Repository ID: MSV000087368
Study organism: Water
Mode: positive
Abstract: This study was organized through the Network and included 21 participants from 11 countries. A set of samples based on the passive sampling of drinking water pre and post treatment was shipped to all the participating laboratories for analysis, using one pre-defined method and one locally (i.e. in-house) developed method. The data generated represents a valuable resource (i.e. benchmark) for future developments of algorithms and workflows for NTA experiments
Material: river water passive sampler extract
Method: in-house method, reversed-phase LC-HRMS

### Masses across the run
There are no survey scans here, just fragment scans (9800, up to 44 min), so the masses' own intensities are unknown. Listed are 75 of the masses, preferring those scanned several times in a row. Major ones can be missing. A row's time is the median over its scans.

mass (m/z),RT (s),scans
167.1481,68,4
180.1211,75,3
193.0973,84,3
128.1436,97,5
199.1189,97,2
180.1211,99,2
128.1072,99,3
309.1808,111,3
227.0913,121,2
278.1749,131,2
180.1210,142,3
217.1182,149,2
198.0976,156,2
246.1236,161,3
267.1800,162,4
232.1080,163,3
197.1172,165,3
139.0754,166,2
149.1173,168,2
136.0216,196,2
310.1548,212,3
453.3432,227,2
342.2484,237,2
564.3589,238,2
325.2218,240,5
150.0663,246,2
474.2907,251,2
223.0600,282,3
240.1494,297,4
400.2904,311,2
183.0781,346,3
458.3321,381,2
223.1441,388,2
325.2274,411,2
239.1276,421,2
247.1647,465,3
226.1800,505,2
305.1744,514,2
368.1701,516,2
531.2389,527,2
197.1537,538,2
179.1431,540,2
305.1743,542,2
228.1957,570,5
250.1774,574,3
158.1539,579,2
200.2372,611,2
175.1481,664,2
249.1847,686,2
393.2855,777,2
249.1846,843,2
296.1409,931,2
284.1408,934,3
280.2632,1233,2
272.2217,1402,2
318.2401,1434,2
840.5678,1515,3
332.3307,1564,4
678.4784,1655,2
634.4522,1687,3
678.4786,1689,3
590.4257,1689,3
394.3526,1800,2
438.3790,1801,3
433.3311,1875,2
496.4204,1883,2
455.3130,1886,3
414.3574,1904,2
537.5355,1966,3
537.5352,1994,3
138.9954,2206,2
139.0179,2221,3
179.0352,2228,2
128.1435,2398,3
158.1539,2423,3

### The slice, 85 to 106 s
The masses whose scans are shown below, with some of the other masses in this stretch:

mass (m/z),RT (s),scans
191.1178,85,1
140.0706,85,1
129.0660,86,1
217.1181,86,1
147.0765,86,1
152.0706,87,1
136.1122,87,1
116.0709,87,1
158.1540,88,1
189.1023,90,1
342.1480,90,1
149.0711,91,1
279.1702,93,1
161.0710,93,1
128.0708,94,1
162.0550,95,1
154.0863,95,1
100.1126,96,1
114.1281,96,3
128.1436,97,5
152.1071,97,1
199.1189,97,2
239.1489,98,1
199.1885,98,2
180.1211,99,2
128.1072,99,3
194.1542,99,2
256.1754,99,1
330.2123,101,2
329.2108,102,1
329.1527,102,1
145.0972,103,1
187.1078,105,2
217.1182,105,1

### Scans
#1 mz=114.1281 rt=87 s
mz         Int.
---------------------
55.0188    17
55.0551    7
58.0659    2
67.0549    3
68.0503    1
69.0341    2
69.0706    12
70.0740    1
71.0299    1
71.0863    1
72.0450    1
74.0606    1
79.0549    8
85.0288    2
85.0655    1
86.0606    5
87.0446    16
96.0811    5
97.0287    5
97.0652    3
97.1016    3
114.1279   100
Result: Likely formula C7H15N ([M+H]+, ion C7H16N+).

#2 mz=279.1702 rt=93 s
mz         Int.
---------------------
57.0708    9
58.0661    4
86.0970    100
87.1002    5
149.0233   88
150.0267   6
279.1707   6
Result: Likely formula C15H22N2O3 ([M+H]+, ion C15H23N2O3+). Class: Carboxylic acids and derivatives.
Annotated peaks: 279.1707: C15H23N2O3+ precursor; 149.0233: C8H5O3+; 86.0970: C5H12N+; 57.0708: C4H9+
Ranked candidates for C15H22N2O3 [M+H]+: H-Ile-Phe, CCC(C)C(N)C(=O)NC(Cc1ccccc1)C(=O)O: 0.17; H-Leu-Phe-OH, CC(C)CC(N)C(=O)NC(Cc1ccccc1)C(=O)O: 0.06; other: 0.77

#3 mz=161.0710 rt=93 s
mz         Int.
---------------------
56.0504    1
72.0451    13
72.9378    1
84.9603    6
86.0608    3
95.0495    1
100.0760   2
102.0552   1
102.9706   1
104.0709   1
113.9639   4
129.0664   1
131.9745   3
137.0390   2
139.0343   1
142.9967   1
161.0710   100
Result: Formula: undetermined. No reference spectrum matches.

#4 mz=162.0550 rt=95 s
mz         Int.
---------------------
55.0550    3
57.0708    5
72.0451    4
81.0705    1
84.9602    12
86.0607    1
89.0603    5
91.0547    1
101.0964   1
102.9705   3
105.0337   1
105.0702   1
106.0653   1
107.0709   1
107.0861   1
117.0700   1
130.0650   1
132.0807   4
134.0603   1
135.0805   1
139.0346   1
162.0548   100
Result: Tentative composition C9H8NO2+. This spectrum alone may not be enough to confirm it.

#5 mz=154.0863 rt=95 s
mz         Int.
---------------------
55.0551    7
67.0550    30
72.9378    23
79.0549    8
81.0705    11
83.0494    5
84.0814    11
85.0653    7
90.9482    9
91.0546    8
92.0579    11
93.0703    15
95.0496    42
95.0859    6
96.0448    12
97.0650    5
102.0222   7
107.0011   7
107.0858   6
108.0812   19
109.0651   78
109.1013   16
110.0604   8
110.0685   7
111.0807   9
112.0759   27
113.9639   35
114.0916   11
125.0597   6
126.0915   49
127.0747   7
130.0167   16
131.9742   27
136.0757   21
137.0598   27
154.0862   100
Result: The ion is C8H12NO2+.
Annotated peaks: 154.0862: C8H12NO2+ precursor; 137.0598: C8H9O2+; 136.0757: C8H10NO+; 127.0747: C7H11O2+; 126.0915: C7H12NO+; 125.0597: C7H9O2+; 112.0759: C6H10NO+; 111.0807: C7H11O+; 110.0604: C6H8NO+; 109.0651: C7H9O+; 108.0812: C7H10N+; 97.0650: C6H9O+; 96.0448: C5H6NO+; 95.0859: C7H11+; 95.0496: C6H7O+; 93.0703: C7H9+; 91.0546: C7H7+; 85.0653: C5H9O+; 84.0814: C5H10N+; 83.0494: C5H7O+; 81.0705: C6H9+; 79.0549: C6H7+; 67.0550: C5H7+; 55.0551: C4H7+

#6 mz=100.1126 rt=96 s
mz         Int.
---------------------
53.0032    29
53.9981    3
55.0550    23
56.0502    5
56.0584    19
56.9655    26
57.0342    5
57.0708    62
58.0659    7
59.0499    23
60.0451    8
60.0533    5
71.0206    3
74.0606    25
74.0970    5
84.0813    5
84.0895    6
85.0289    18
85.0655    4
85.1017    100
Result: Tentative composition C6H14N+.

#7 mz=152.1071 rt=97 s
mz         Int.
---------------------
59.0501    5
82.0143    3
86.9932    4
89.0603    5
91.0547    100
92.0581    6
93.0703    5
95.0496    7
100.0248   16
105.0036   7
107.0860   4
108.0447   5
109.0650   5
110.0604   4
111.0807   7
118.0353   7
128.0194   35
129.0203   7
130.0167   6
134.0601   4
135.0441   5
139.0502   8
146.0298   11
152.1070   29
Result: The ion is C9H14NO+.
Annotated peaks: 152.1070: C9H14NO+ precursor; 111.0807: C7H11O+; 109.0650: C7H9O+; 108.0447: C6H6NO+; 95.0496: C6H7O+; 93.0703: C7H9+; 91.0547: C7H7+; 59.0501: C3H7O+

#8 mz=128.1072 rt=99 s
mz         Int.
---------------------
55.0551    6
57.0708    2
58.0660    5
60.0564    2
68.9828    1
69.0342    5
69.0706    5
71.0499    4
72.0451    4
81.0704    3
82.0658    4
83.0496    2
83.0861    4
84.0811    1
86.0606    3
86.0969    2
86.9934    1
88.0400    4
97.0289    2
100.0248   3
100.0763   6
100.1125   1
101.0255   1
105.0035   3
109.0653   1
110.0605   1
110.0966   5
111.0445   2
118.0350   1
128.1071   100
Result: The ion is C7H14NO+.
Annotated peaks: 128.1071: C7H14NO+ precursor; 110.0966: C7H12N+; 100.1125: C6H14N+; 100.0763: C5H10NO+; 86.0969: C5H12N+; 86.0606: C4H8NO+; 84.0811: C5H10N+; 83.0861: C6H11+; 83.0496: C5H7O+; 82.0658: C5H8N+; 81.0704: C6H9+; 72.0451: C3H6NO+; 71.0499: C4H7O+; 69.0706: C5H9+; 69.0342: C4H5O+; 58.0660: C3H8N+; 57.0708: C4H9+; 55.0551: C4H7+

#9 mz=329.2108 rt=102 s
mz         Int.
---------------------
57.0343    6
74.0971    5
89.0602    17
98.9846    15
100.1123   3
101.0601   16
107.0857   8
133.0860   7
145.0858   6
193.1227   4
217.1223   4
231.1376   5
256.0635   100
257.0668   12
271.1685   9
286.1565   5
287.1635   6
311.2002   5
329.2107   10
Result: Likely formula C21H28O3 ([M+H]+, ion C21H29O3+). Much of the strong signal is not assigned to this ion.

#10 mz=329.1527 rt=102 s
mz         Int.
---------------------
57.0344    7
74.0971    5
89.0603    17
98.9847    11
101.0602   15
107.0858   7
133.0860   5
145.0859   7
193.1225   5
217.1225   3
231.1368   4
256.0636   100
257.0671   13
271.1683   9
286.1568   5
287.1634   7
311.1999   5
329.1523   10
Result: tiapride, CCN(CC)CCNC(=O)c1cc(S(C)(=O)=O)ccc1OC or a close isomer (C15H24N2O4S, [M+H]+). Class: Benzene and substituted derivatives.
Annotated peaks: 329.1523: C15H25N2O4S+ precursor; 256.0636: C11H14NO4S+; 193.1225: C12H17O2+; 145.0859: C7H13O3+; 107.0858: C8H11+; 101.0602: C5H9O2+; 74.0971: C4H12N+; 57.0344: C3H5O+
Ranked candidates for C15H24N2O4S [M+H]+: tiapride, CCN(CC)CCNC(=O)c1cc(S(C)(=O)=O)ccc1OC: 0.25; other: 0.75

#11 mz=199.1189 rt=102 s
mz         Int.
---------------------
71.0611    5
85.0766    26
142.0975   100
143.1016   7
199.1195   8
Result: Tentatively Mebicar, CN1C(=O)N(C)C2C1N(C)C(=O)N2C (C8H14N4O2, [M+H]+). Class: Azolidines.
Annotated peaks: 199.1195: C8H15N4O2+ precursor; 142.0975: C6H12N3O+; 85.0766: C4H9N2+; 71.0611: C3H7N2+
Ranked candidates for C8H14N4O2 [M+H]+: Mebicar, CN1C(=O)N(C)C2C1N(C)C(=O)N2C: 0.67; CN1C(=O)N(C)C2(C)C1NC(=O)N2C: 0.05; CN1C(=O)NC2(C)C1N(C)C(=O)N2C (in silico): 0.03; other: 0.25

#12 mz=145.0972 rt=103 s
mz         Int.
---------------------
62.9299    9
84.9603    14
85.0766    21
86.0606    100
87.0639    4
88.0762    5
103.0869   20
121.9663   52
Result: The ion is C6H13N2O2+. Class: Carboxylic acids and derivatives. Possibly formed in the source.
Annotated peaks: 103.0869: C4H11N2O+; 88.0762: C4H10NO+; 86.0606: C4H8NO+; 85.0766: C4H9N2+

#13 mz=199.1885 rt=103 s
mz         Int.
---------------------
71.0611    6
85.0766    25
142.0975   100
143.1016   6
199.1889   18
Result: Tentative composition C12H24NO+. The selected precursor is its M+1 isotope peak.

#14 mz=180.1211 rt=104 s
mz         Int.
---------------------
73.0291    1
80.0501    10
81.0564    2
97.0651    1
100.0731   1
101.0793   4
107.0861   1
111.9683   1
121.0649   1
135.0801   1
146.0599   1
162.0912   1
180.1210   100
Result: Formula: undetermined. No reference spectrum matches.

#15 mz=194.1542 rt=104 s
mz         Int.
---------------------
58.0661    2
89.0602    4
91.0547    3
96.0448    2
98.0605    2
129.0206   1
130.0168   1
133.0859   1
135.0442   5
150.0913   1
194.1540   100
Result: Tentative composition C12H20NO+. This spectrum alone may not be enough to confirm it.

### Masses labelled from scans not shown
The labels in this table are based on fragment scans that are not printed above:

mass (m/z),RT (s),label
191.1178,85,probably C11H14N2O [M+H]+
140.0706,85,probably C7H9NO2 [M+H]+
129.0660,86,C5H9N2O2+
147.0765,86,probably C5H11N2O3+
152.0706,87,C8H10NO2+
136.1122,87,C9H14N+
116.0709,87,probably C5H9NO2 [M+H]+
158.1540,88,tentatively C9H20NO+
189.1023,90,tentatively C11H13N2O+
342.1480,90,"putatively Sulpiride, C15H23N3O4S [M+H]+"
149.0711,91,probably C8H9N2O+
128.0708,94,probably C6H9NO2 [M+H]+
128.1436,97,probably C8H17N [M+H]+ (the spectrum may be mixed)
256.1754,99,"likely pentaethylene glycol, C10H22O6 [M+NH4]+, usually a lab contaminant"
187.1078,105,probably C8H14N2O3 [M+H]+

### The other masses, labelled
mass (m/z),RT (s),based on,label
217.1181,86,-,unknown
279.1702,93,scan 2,probably C15H22N2O3 [M+H]+
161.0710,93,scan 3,unknown
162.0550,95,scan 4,tentatively C9H8NO2+
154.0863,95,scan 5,C8H12NO2+
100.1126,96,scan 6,tentatively C6H14N+
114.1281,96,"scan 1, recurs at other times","probably C7H15N [M+H]+ (perhaps background, or a peak's tail)"
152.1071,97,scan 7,C9H14NO+
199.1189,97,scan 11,"tentatively Mebicar, C8H14N4O2 [M+H]+"
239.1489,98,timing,"probably [M+H]+ of the molecule that gives 256.1754 (likely pentaethylene glycol), usually a lab contaminant"
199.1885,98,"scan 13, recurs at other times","perhaps an isotope peak of C12H24NO+ (perhaps background, or a peak's tail)"
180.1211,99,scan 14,unknown
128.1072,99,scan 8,C7H14NO+
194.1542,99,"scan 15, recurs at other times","tentatively C12H20NO+ (perhaps background, or a peak's tail)"
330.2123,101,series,"likely a PEG-type polymer or detergent, one of a series 44.026 Da apart in neutral mass"
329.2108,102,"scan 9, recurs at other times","probably C21H28O3 [M+H]+ (the spectrum may be mixed) (perhaps background, or a peak's tail)"
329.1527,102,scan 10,"tiapride or an isomer, C15H24N2O4S [M+H]+"
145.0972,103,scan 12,C6H13N2O2+
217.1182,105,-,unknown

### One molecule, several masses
- At 99 s, 2 masses probably come from one molecule, likely pentaethylene glycol (C10H22O6), usually a lab contaminant: 256.1754 [M+NH4]+ and 239.1489 [M+H]+.